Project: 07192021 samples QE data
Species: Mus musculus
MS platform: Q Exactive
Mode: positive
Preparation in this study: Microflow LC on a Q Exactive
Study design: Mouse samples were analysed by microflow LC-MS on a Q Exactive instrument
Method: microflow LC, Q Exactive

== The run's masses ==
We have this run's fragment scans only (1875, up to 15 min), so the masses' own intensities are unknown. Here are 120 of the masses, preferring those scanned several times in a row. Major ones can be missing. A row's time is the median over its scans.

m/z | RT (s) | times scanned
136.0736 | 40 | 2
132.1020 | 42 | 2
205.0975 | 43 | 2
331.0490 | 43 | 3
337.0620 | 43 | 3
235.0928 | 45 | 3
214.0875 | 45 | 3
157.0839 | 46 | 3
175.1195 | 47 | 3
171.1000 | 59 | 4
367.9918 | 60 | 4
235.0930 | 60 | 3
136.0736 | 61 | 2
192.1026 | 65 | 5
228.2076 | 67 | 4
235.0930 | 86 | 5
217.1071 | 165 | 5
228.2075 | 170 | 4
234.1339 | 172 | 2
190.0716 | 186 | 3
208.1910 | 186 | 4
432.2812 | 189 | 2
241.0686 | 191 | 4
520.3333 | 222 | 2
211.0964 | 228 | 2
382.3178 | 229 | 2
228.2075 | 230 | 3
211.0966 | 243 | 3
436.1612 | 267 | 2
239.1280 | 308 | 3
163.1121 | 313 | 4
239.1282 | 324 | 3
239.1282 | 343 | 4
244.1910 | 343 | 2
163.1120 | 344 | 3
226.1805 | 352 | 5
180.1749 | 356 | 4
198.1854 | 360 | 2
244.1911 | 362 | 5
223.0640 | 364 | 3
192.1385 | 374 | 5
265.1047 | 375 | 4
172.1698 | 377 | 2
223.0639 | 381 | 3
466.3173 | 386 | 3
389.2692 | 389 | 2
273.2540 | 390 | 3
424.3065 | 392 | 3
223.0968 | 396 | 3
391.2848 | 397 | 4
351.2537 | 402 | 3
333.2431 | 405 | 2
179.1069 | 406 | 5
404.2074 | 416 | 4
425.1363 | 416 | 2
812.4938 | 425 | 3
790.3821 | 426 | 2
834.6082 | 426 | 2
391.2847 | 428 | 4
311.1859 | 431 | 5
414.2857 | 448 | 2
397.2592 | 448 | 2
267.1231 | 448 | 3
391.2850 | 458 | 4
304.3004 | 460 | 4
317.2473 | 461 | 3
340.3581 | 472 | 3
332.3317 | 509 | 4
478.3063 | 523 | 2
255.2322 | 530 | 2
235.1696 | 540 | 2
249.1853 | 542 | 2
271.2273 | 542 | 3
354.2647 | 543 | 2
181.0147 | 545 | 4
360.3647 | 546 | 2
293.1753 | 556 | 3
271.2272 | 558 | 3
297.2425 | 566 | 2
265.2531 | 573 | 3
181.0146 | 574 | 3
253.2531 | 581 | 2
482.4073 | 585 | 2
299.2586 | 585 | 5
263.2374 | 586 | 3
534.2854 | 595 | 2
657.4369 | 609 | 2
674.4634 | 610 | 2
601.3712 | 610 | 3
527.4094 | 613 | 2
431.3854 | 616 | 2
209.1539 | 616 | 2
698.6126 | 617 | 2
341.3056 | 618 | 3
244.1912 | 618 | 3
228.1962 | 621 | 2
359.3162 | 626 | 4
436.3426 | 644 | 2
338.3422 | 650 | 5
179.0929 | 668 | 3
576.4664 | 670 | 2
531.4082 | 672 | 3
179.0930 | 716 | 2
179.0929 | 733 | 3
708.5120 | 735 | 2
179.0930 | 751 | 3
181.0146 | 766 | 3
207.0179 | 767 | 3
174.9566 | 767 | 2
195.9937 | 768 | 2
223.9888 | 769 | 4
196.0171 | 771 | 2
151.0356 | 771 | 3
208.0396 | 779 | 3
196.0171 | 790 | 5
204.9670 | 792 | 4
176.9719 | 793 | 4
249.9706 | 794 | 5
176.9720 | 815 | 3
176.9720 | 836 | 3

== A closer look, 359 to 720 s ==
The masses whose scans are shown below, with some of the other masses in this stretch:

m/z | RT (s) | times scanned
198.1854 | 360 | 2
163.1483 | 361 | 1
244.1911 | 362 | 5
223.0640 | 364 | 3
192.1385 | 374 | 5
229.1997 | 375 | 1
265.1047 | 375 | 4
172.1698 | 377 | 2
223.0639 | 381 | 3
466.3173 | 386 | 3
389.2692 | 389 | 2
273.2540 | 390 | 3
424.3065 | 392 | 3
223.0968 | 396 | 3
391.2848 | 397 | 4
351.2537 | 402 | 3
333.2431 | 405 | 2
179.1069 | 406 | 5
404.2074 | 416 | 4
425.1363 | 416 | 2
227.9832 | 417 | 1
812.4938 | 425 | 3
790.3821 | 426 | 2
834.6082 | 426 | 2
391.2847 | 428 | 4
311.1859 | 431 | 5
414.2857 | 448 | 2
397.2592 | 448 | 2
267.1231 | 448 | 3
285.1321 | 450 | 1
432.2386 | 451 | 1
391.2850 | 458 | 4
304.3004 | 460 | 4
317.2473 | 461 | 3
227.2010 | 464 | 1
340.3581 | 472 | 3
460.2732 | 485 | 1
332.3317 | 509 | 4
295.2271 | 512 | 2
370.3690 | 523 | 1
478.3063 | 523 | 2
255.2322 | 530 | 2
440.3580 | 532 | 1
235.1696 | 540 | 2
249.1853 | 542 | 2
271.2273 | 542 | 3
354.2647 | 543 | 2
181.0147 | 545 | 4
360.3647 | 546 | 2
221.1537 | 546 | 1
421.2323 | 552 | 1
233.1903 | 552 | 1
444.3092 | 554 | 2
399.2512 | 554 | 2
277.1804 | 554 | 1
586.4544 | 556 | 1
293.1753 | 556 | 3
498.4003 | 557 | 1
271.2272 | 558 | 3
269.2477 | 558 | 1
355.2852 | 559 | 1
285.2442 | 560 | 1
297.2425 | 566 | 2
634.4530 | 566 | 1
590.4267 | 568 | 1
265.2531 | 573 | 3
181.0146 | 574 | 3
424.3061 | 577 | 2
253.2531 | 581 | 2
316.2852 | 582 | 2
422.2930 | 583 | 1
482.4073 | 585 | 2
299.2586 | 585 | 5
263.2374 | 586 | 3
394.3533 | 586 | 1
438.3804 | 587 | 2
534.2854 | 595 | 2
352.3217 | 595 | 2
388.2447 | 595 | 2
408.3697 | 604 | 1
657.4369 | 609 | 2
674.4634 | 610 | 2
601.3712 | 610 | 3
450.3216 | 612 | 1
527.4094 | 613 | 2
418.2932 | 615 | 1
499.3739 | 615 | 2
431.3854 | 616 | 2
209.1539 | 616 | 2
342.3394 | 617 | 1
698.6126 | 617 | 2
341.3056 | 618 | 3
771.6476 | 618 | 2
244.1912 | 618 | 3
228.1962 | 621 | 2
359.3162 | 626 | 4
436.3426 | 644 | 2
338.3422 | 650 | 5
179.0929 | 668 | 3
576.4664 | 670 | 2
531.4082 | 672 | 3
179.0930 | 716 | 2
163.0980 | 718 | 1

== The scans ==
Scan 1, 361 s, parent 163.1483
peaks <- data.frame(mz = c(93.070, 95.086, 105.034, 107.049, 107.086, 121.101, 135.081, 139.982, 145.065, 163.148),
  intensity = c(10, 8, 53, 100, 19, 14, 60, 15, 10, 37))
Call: The ion is C12H19+. A better scan would help confirm this. Much of the strong signal is not assigned to this ion.

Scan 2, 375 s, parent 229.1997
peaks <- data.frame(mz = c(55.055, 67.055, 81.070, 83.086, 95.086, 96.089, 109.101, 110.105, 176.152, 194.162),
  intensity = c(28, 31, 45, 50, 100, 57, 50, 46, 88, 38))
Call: The ion is C13H26NO2+. Class: Fatty Acyls. The selected precursor is its M+1 isotope peak.

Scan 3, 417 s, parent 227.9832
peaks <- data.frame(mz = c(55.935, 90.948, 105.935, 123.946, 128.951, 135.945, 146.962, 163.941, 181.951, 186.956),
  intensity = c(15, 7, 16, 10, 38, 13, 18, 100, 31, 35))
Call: Reads as inorganic or metal-containing ion.

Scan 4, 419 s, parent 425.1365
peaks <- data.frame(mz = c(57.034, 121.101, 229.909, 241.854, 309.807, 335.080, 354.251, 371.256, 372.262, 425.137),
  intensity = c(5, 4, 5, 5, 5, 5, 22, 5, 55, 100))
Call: The ion is C22H26KO6+. This ion alone may not settle the call.

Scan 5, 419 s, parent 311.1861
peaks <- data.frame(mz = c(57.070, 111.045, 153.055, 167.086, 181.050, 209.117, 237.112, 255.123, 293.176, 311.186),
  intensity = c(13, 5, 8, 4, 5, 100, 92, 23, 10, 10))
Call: Likely formula C17H26O5 ([M+H]+, ion C17H27O5+).
Assigned peaks: 311.186 precursor; 293.176 C17H25O4+; 255.123 C13H19O5+; 237.112 C13H17O4+; 209.117 C12H17O3+; 181.050 C9H9O4+; 167.086 C13H11+; 153.055 C8H9O3+; 111.045 C6H7O2+; 57.070 C4H9+

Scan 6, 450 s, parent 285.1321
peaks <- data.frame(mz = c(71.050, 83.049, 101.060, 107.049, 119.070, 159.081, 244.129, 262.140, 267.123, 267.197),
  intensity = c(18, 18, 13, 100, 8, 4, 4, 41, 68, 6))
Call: By mass alone: 119.070 C5H11O3+, 107.049 C7H7O+, 101.060 C5H9O2+, 83.049 C5H7O+, 71.050 C4H7O+.

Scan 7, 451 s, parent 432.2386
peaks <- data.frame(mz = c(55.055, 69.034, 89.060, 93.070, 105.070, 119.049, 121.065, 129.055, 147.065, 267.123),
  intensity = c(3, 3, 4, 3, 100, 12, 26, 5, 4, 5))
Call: Tentative composition C24H34NO6+.
Assigned peaks: 267.123 C14H19O5+; 129.055 C6H9O3+; 121.065 C8H9O+; 119.049 C8H7O+; 105.070 C8H9+

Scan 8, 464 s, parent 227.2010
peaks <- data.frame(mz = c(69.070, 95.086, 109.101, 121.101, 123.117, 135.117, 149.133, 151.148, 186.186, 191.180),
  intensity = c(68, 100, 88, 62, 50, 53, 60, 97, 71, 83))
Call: Likely formula C14H26O2 ([M+H]+, ion C14H27O2+).
Assigned peaks: 191.180 C14H23+; 151.148 C11H19+; 149.133 C11H17+; 123.117 C9H15+; 121.101 C9H13+; 109.101 C8H13+; 95.086 C7H11+; 69.070 C5H9+

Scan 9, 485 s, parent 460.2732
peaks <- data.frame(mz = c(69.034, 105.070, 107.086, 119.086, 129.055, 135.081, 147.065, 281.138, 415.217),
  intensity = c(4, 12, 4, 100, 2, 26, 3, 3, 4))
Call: Precursor ion composition C23H42NO6S+; no structure assigned.
Assigned peaks: 415.217 C21H35O6S+; 135.081 C9H11O+; 119.086 C9H11+; 105.070 C8H9+; 69.034 C4H5O+

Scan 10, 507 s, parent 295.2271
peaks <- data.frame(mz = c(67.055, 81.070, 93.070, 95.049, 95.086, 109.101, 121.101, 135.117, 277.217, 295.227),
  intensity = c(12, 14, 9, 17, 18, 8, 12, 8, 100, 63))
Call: The ion is C18H31O3+.
Assigned peaks: 295.227 precursor; 277.217 C18H29O2+; 135.117 C10H15+; 121.101 C9H13+; 109.101 C8H13+; 95.086 C7H11+; 95.049 C6H7O+; 93.070 C7H9+; 81.070 C6H9+; 67.055 C5H7+

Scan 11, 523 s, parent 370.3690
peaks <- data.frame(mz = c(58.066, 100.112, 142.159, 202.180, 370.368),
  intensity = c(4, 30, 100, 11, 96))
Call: Likely formula C23H47NO2 ([M+H]+, ion C23H48NO2+).
Candidates for C23H47NO2 [M+H]+, with the chance of each: 15% CCCCCCCCCCCCOC(=O)CCN(CCCC)CCCC (in silico); 85% other
Assigned peaks: 370.368 precursor; 202.180 C11H24NO2+; 142.159 C9H20N+; 100.112 C6H14N+; 58.066 C3H8N+

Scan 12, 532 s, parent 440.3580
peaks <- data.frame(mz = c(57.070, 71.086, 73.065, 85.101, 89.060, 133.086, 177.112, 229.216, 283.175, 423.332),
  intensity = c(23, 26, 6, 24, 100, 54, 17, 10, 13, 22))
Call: [M+NH4]+ of C22H46O7; a weak lead is CCCCCCCCCCOCCOCCOCCOCCOCCOCCO or something close to it. Class: Organooxygen compounds.
Assigned peaks: 423.332 C22H47O7+; 283.175 C12H27O7+; 229.216 C14H29O2+; 177.112 C8H17O4+; 133.086 C6H13O3+; 89.060 C4H9O2+; 85.101 C6H13+; 73.065 C4H9O+; 71.086 C5H11+; 57.070 C4H9+

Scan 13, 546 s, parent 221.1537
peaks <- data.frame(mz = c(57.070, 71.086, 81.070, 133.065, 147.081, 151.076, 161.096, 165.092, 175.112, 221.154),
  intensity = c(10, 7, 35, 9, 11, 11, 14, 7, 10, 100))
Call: The ion is C14H21O2+. Class: Organooxygen compounds.
Assigned peaks: 221.154 precursor; 175.112 C12H15O+; 165.092 C10H13O2+; 161.096 C11H13O+; 151.076 C9H11O2+; 147.081 C10H11O+; 133.065 C9H9O+; 81.070 C6H9+; 71.086 C5H11+; 57.070 C4H9+

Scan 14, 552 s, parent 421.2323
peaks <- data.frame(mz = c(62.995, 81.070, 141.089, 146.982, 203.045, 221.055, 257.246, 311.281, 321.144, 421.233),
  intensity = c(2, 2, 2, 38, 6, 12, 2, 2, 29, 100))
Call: Likely formula C18H39O7P ([M+Na]+, ion C18H39NaO7P+). Class: Organic phosphoric acids and derivatives.
Candidates for C18H39O7P [M+Na]+, with the chance of each: 17% Tri(butoxyethyl)phosphate, CCCCOCCOP(=O)(OCCOCCCC)OCCOCCCC; 83% other
Assigned peaks: 421.233 precursor; 321.144 C12H27NaO6P+; 221.055 C6H15NaO5P+; 203.045 C6H13NaO4P+; 146.982 C2H5NaO4P+; 141.089 C6H14NaO2+; 81.070 C6H9+

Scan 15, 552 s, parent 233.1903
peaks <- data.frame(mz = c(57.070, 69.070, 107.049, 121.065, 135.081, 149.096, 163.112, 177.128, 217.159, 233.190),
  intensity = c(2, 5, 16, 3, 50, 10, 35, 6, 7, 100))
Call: The ion is C16H25O+.
Assigned peaks: 233.190 precursor; 217.159 C15H21O+; 177.128 C12H17O+; 163.112 C11H15O+; 149.096 C10H13O+; 135.081 C9H11O+; 121.065 C8H9O+; 107.049 C7H7O+; 69.070 C5H9+; 57.070 C4H9+

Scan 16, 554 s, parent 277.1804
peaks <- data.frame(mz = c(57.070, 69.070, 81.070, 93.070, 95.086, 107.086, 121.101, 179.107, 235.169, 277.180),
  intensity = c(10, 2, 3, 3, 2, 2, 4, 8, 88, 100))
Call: The ion is C17H25O3+.
Assigned peaks: 277.180 precursor; 235.169 C15H23O2+; 179.107 C11H15O2+; 121.101 C9H13+; 57.070 C4H9+

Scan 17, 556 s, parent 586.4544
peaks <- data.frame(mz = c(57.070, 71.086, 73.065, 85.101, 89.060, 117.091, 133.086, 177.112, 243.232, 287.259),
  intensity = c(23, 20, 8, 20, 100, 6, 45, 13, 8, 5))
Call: [M+NH4]+ of C29H60O10; a weak lead is CCCCCCCCCCCOCCOCCOCCOCCOCCOCCOCCOCCOCCO or something close to it. Class: Organooxygen compounds.
Assigned peaks: 287.259 C17H35O3+; 243.232 C15H31O2+; 177.112 C8H17O4+; 133.086 C6H13O3+; 117.091 C6H13O2+; 89.060 C4H9O2+; 85.101 C6H13+; 73.065 C4H9O+; 71.086 C5H11+; 57.070 C4H9+

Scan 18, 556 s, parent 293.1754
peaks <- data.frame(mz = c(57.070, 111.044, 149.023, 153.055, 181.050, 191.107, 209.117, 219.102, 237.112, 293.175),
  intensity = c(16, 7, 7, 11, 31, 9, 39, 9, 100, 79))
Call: The ion is C17H25O4+.
Assigned peaks: 293.175 precursor; 237.112 C13H17O4+; 219.102 C13H15O3+; 209.117 C12H17O3+; 191.107 C12H15O2+; 181.050 C9H9O4+; 153.055 C8H9O3+; 149.023 C8H5O3+; 111.044 C6H7O2+; 57.070 C4H9+

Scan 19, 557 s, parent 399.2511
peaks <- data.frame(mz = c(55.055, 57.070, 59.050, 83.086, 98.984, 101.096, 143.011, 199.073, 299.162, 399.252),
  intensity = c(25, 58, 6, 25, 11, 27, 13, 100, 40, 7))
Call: Comes out with scan 14, and the two masses fit one molecule, C18H39O7P, as [M+Na]+ there and [M+H]+ here. Best structure, with high confidence: Tri(butoxyethyl)phosphate, CCCCOCCOP(=O)(OCCOCCCC)OCCOCCCC (C18H39O7P, [M+H]+). Class: Organic phosphoric acids and derivatives.
Candidates for C18H39O7P [M+H]+, with the chance of each: 97% Tri(butoxyethyl)phosphate, CCCCOCCOP(=O)(OCCOCCCC)OCCOCCCC; 3% other
Assigned peaks: 399.252 precursor; 299.162 C12H28O6P+ (piece *OP(=O)(OCCOCCCC)OCCOCCCC); 199.073 C6H16O5P+; 143.011 C2H8O5P+; 101.096 C6H13O+ (piece *CCOCCCC); 98.984 H4O4P+; 83.086 C6H11+; 59.050 C3H7O+; 57.070 C4H9+ (piece *CCCC); 55.055 C4H7+

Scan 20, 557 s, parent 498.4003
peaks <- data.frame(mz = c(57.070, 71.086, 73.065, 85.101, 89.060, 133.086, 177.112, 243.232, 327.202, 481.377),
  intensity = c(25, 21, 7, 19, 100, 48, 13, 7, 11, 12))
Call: [M+NH4]+ of C25H52O8; a weak lead is CCCCCCCCCCCOCCOCCOCCOCCOCCOCCOCCO or something close to it. Class: Organooxygen compounds.
Assigned peaks: 327.202 C14H31O8+; 243.232 C15H31O2+; 177.112 C8H17O4+; 133.086 C6H13O3+; 89.060 C4H9O2+; 85.101 C6H13+; 73.065 C4H9O+; 71.086 C5H11+; 57.070 C4H9+

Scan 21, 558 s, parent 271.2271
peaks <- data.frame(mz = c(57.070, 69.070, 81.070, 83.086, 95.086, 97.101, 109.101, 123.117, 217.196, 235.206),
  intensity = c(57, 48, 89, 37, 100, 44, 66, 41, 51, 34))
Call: Level 3: related to the [M+H]+ ion of Neodihydroprotolichesterinic acid, CC1C(=O)OC(CCCCCCCCCC(C)(C)C)C1C(=O)O, with -C3H4O (-56.0262 Da). So [M+H]+ of C16H30O3. The formula is firmer than the structure.
Assigned peaks: 235.206 C16H27O+; 217.196 C16H25+; 123.117 C9H15+; 109.101 C8H13+; 97.101 C7H13+; 95.086 C7H11+; 83.086 C6H11+; 81.070 C6H9+; 69.070 C5H9+; 57.070 C4H9+

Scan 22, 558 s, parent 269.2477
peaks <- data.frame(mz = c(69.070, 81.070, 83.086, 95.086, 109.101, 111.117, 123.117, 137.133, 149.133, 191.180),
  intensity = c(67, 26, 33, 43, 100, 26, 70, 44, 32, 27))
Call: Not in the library, but it fragments like FA 18:1 offset by -14.0157 = -CH2. That gives C17H32O2 ([M+H]+). Reads as one CH2 fewer (demethylated form or lower homolog). The formula is firmer than the structure.
Assigned peaks: 191.180 C14H23+; 137.133 C10H17+; 123.117 C9H15+; 111.117 C8H15+; 109.101 C8H13+; 95.086 C7H11+; 83.086 C6H11+; 81.070 C6H9+; 69.070 C5H9+

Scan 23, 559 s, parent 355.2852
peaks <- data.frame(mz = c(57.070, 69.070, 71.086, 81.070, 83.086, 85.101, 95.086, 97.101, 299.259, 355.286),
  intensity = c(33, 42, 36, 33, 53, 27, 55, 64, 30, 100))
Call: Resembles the [M+H-H2O]+ spectrum of MG 16:1 (m/z 311.2581); the precursor differs by +C2H4O. Ion formula C21H39O4+. The formula is firmer than the structure.
Assigned peaks: 355.286 precursor; 97.101 C7H13+; 95.086 C7H11+; 85.101 C6H13+; 83.086 C6H11+; 81.070 C6H9+; 71.086 C5H11+; 69.070 C5H9+; 57.070 C4H9+

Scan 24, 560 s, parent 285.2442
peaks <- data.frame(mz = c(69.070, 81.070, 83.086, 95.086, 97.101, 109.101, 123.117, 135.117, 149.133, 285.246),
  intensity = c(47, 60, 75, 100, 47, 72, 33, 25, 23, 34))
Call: The ion is C17H33O3+.
Assigned peaks: 285.246 precursor; 149.133 C11H17+; 135.117 C10H15+; 123.117 C9H15+; 109.101 C8H13+; 97.101 C7H13+; 95.086 C7H11+; 83.086 C6H11+; 81.070 C6H9+; 69.070 C5H9+

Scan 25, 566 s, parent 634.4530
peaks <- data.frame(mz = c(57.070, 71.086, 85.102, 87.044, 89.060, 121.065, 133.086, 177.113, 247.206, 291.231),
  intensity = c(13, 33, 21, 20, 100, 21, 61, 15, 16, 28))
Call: C33H60O10, seen as [M+NH4]+. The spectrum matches Nonoxynol-9, CCCCCCCCCc1ccc(OCCOCCOCCOCCOCCOCCOCCOCCOCCO)cc1 (MSI level 2).
Assigned peaks: 291.231 C19H31O2+ (piece *CCOCCOc1ccc(CCCCCCCCC)cc1); 247.206 C17H27O+ (piece *CCOc1ccc(CCCCCCCCC)cc1); 177.113 C8H17O4+ (piece *CCOCCOCCOCCO); 133.086 C6H13O3+ (piece *CCOCCOCCO); 121.065 C8H9O+; 89.060 C4H9O2+ (piece *CCOCCO); 87.044 C4H7O2+; 85.102 C6H13+ (piece *CCCCCC); 71.086 C5H11+ (piece *CCCCC); 57.070 C4H9+ (piece *CCCC)

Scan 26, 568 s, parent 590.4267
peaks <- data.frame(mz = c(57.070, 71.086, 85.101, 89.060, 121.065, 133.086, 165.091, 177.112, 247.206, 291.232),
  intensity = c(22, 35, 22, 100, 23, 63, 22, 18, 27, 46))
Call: Likely formula C31H56O9 ([M+NH4]+, ion C31H60NO9+). Class: Phenol ethers.
Candidates for C31H56O9 [M+NH4]+, with the chance of each: 42% CCCCCCCCCc1ccc(OCCOCCOCCOCCOCCOCCOCCOCCO)cc1; 7% CCCCCCC(C)(C)c1ccc(OCCOCCOCCOCCOCCOCCOCCOCCO)cc1; 3% CCC(C)CCC(CC)c1ccc(OCCOCCOCCOCCOCCOCCOCCOCCO)cc1; 48% other
Assigned peaks: 291.232 C19H31O2+; 247.206 C17H27O+; 165.091 C10H13O2+; 121.065 C8H9O+; 85.101 C6H13+; 71.086 C5H11+; 57.070 C4H9+

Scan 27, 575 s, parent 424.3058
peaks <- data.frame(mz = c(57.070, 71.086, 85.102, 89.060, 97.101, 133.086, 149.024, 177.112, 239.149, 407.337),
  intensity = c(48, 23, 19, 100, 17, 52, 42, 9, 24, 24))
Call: C22H43NNaO5+ fits the precursor's mass; [M+Na]+ of C22H43NO5. Structure not assigned.
Assigned peaks: 97.101 C7H13+; 85.102 C6H13+; 71.086 C5H11+; 57.070 C4H9+

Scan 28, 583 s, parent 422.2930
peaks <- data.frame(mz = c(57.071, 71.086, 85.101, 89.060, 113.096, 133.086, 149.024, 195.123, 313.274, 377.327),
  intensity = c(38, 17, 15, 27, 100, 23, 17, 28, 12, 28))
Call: Tentative composition C21H44NO5S+. A better scan would help confirm this.
Assigned peaks: 313.274 C19H37O3+; 195.123 C8H19O5+; 113.096 C7H13O+; 85.101 C6H13+; 71.086 C5H11+; 57.071 C4H9+

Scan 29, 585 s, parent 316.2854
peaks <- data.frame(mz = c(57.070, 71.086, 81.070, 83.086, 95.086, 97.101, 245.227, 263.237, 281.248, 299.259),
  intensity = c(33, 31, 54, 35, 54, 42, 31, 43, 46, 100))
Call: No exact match. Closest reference: Neodihydroprotolichesterinic acid, CC1C(=O)OC(CCCCCCCCCC(C)(C)C)C1C(=O)O ([M+NH4]+ 344.2795), shifted by -27.9949 (-CO). So [M+NH4]+ of C18H34O3. The formula is firmer than the structure.
Assigned peaks: 299.259 C18H35O3+; 281.248 C18H33O2+; 263.237 C18H31O+; 245.227 C18H29+; 97.101 C7H13+; 95.086 C7H11+; 83.086 C6H11+; 81.070 C6H9+; 71.086 C5H11+; 57.070 C4H9+

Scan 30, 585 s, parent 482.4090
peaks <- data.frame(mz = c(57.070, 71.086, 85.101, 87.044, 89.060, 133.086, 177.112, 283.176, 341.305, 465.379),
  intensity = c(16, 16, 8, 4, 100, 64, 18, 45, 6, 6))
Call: By mass alone: 133.086 C6H13O3+, 89.060 C4H9O2+, 85.101 C6H13+, 71.086 C5H11+, 57.070 C4H9+. Often a marker: 133.086 (polyethylene glycol unit), 89.060 (polyethylene glycol unit); isomers are possible.

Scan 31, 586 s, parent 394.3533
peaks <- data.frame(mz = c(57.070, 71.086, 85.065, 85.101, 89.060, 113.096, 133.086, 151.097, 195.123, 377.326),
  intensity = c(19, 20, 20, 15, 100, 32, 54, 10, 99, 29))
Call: Likely formula C21H44O5 ([M+NH4]+, ion C21H48NO5+). Class: Organooxygen compounds.
Candidates for C21H44O5 [M+NH4]+, with the chance of each: 13% 2-[2-[2-(2-tridecoxyethoxy)ethoxy]ethoxy]ethanol, CCCCCCCCCCCCCOCCOCCOCCOCCO; 6% 2-[2-[2-(2-tridecan-7-yloxyethoxy)ethoxy]ethoxy]ethanol, CCCCCCC(CCCCCC)OCCOCCOCCOCCO; 4% CCCCCCCCCCCC(C)OCCOCCOCCOCCO (in silico); 77% other
Assigned peaks: 377.326 C21H45O5+; 195.123 C8H19O5+; 151.097 C6H15O4+; 113.096 C7H13O+; 85.101 C6H13+; 85.065 C5H9O+; 71.086 C5H11+; 57.070 C4H9+

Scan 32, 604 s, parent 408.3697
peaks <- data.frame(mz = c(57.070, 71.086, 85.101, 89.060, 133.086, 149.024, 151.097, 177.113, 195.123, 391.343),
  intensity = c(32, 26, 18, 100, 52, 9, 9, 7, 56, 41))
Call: [M+NH4]+ of C22H46O5; a weak lead is 2-[2-[2-(2-tetradecoxyethoxy)ethoxy]ethoxy]ethanol, CCCCCCCCCCCCCCOCCOCCOCCOCCO or something close to it.
Assigned peaks: 391.343 C22H47O5+; 195.123 C8H19O5+; 151.097 C6H15O4+; 85.101 C6H13+; 71.086 C5H11+; 57.070 C4H9+

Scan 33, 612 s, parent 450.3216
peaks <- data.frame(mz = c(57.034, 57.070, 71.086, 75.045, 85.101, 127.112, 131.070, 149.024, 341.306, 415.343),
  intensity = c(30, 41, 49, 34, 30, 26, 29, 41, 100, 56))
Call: Tentative composition C26H44NO5+.
Assigned peaks: 341.306 C21H41O3+; 149.024 C8H5O3+; 131.070 C6H11O3+; 127.112 C8H15O+; 85.101 C6H13+; 75.045 C3H7O2+; 71.086 C5H11+; 57.070 C4H9+; 57.034 C3H5O+

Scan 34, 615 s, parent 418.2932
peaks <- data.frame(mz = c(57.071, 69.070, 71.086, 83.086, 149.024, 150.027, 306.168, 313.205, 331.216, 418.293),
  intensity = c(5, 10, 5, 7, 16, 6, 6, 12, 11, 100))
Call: Likely formula C23H41NO4 ([M+Na]+, ion C23H41NNaO4+). This ion alone may not settle the call.
Assigned peaks: 418.293 precursor; 306.168 C15H25NNaO4+; 149.024 C8H5O3+; 83.086 C6H11+; 71.086 C5H11+; 69.070 C5H9+; 57.071 C4H9+

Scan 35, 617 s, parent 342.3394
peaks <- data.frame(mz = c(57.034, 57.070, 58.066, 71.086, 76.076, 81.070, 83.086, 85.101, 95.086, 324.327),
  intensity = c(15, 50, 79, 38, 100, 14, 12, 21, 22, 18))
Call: By mass alone: 95.086 C7H11+, 85.101 C6H13+, 83.086 C6H11+, 81.070 C6H9+, 76.076 C3H10NO+, 71.086 C5H11+, 58.066 C3H8N+, 57.070 C4H9+, 57.034 C3H5O+.

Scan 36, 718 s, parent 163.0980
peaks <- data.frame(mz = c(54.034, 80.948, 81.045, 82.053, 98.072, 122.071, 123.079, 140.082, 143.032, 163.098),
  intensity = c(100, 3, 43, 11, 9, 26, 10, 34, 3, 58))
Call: Likely formula C8H10N4 ([M+H]+, ion C8H11N4+).
Assigned peaks: 163.098 precursor; 122.071 C6H8N3+; 98.072 C4H8N3+; 81.045 C4H5N2+; 54.034 C3H4N+

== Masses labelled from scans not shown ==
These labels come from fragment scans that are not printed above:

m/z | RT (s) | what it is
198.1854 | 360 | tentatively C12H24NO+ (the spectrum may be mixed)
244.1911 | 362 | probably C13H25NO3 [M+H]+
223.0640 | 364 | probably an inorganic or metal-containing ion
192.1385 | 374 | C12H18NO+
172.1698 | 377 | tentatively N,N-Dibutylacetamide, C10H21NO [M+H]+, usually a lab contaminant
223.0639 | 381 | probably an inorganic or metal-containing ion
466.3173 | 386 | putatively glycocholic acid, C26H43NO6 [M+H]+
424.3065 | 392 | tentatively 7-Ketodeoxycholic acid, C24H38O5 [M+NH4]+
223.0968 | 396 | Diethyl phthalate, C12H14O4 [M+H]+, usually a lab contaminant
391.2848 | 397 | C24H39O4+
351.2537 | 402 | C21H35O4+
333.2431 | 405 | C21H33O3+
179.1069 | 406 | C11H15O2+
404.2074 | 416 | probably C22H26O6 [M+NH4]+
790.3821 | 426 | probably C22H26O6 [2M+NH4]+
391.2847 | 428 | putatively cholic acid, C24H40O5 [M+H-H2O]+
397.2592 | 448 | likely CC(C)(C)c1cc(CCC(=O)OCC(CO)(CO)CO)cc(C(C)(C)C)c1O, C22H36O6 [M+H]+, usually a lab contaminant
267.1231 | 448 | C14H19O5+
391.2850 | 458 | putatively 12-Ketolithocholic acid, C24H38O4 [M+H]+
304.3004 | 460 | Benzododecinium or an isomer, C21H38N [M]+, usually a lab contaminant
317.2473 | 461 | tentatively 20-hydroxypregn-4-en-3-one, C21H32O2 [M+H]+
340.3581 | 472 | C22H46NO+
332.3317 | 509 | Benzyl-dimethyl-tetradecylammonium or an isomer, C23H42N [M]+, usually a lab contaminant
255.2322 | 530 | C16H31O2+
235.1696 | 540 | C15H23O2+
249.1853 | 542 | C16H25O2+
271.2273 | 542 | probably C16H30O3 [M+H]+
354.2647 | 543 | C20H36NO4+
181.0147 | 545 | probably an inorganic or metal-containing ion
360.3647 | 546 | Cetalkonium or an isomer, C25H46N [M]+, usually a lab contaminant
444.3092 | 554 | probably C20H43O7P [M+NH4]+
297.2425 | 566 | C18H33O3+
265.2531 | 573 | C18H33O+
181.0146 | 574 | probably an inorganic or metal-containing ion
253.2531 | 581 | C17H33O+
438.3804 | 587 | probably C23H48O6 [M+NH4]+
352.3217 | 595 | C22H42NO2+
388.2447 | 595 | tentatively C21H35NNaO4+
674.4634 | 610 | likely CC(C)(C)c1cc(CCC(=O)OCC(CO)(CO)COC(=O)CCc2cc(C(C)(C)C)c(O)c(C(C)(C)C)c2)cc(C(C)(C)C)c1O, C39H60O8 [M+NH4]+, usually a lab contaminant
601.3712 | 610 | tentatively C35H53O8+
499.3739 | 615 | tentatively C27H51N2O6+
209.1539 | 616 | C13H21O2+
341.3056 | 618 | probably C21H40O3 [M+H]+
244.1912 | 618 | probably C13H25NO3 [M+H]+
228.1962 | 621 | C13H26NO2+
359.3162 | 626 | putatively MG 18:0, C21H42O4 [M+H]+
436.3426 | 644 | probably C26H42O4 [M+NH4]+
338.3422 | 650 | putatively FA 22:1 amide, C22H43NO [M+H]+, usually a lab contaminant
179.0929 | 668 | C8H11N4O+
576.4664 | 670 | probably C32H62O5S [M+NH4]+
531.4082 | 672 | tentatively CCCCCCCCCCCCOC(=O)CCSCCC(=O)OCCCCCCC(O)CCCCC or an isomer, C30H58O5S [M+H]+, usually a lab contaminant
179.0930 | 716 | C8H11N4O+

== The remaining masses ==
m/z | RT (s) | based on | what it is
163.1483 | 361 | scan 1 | probably C12H19+ (the spectrum may be mixed)
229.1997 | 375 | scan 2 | perhaps an isotope peak of C13H26NO2+
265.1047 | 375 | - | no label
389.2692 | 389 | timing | probably [M+H-H2O]+ of the molecule that gives 424.3065 (tentatively 7-Ketodeoxycholic acid)
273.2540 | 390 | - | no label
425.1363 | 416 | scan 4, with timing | probably [M+K]+ of the molecule that gives 404.2074 (C22H26O6)
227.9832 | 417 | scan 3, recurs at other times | probably an inorganic or metal-containing ion (perhaps background, or a peak's tail)
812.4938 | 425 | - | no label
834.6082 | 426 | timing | probably [2M+NH4]+ of the molecule that gives 391.2847 (putatively cholic acid)
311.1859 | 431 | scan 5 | probably C17H26O5 [M+H]+
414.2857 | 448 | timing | probably [M+NH4]+ of the molecule that gives 397.2592 (C22H36O6), usually a lab contaminant
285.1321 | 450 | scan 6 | no label
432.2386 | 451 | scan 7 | tentatively C24H34NO6+
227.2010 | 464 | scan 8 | probably C14H26O2 [M+H]+
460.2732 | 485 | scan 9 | C23H42NO6S+
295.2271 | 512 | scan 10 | C18H31O3+
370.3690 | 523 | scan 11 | probably C23H47NO2 [M+H]+
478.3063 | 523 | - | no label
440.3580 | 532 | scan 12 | tentatively CCCCCCCCCCOCCOCCOCCOCCOCCOCCO or an isomer, C22H46O7 [M+NH4]+, usually a lab contaminant
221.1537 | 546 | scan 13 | C14H21O2+
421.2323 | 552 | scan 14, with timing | probably [M+Na]+ of the molecule that gives 399.2512 (Tri(butoxyethyl)phosphate), usually a lab contaminant
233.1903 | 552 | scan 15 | C16H25O+
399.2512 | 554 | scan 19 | Tri(butoxyethyl)phosphate, C18H39O7P [M+H]+, usually a lab contaminant
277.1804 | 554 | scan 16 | C17H25O3+
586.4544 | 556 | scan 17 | tentatively CCCCCCCCCCCOCCOCCOCCOCCOCCOCCOCCOCCOCCO or an isomer, C29H60O10 [M+NH4]+, usually a lab contaminant
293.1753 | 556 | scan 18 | C17H25O4+
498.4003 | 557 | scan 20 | tentatively CCCCCCCCCCCOCCOCCOCCOCCOCCOCCOCCO or an isomer, C25H52O8 [M+NH4]+, usually a lab contaminant
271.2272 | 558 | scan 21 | probably C16H30O3 [M+H]+
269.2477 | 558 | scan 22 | probably C17H32O2 [M+H]+
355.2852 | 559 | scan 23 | C21H39O4+
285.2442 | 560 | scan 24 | C17H33O3+
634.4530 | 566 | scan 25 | putatively Nonoxynol-9, C33H60O10 [M+NH4]+, usually a lab contaminant
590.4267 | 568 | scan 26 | probably C31H56O9 [M+NH4]+
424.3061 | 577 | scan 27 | probably C22H43NO5 [M+Na]+
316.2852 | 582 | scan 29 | probably C18H34O3 [M+NH4]+
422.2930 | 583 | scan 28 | tentatively C21H44NO5S+
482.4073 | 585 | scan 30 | no label
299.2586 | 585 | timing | probably [M+H]+ of the molecule that gives 316.2852 (C18H34O3)
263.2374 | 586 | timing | probably [M+H-2H2O]+ of the molecule that gives 316.2852 (C18H34O3)
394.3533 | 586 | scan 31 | probably C21H44O5 [M+NH4]+
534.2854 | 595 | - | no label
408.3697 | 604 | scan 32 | tentatively 2-[2-[2-(2-tetradecoxyethoxy)ethoxy]ethoxy]ethanol or an isomer, C22H46O5 [M+NH4]+, usually a lab contaminant
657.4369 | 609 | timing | probably [M+H]+ of the molecule that gives 674.4634 (C39H60O8), usually a lab contaminant
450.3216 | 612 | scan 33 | tentatively C26H44NO5+
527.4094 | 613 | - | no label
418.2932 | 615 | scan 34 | probably C23H41NO4 [M+Na]+
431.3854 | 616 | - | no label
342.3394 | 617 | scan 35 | no label
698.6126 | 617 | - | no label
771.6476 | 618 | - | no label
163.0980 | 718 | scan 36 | probably C8H10N4 [M+H]+

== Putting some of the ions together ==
- At 392 s, 2 masses probably come from one molecule, tentatively 7-Ketodeoxycholic acid (C24H38O5): 424.3065 [M+NH4]+ and 389.2692 [M+H-H2O]+.
- At 416 s, 2 masses probably come from one molecule, C22H26O6: 404.2074 [M+NH4]+ and 425.1363 [M+K]+.
- At 428 s, 2 masses probably come from one molecule, putatively cholic acid (C24H40O5): 391.2847 [M+H-H2O]+ and 834.6082 [2M+NH4]+.
- At 448 s, 2 masses probably come from one molecule, likely CC(C)(C)c1cc(CCC(=O)OCC(CO)(CO)CO)cc(C(C)(C)C)c1O (C22H36O6), usually a lab contaminant: 397.2592 [M+H]+ and 414.2857 [M+NH4]+.
- At 554 s, 2 masses probably come from one molecule, Tri(butoxyethyl)phosphate (C18H39O7P), usually a lab contaminant: 399.2512 [M+H]+ and 421.2323 [M+Na]+.
- At 582 s, 3 masses probably come from one molecule, C18H34O3: 316.2852 [M+NH4]+, 299.2586 [M+H]+ and 263.2374 [M+H-2H2O]+.
- At 610 s, 2 masses probably come from one molecule, likely CC(C)(C)c1cc(CCC(=O)OCC(CO)(CO)COC(=O)CCc2cc(C(C)(C)C)c(O)c(C(C)(C)C)c2)cc(C(C)(C)C)c1O (C39H60O8), usually a lab contaminant: 674.4634 [M+NH4]+ and 657.4369 [M+H]+.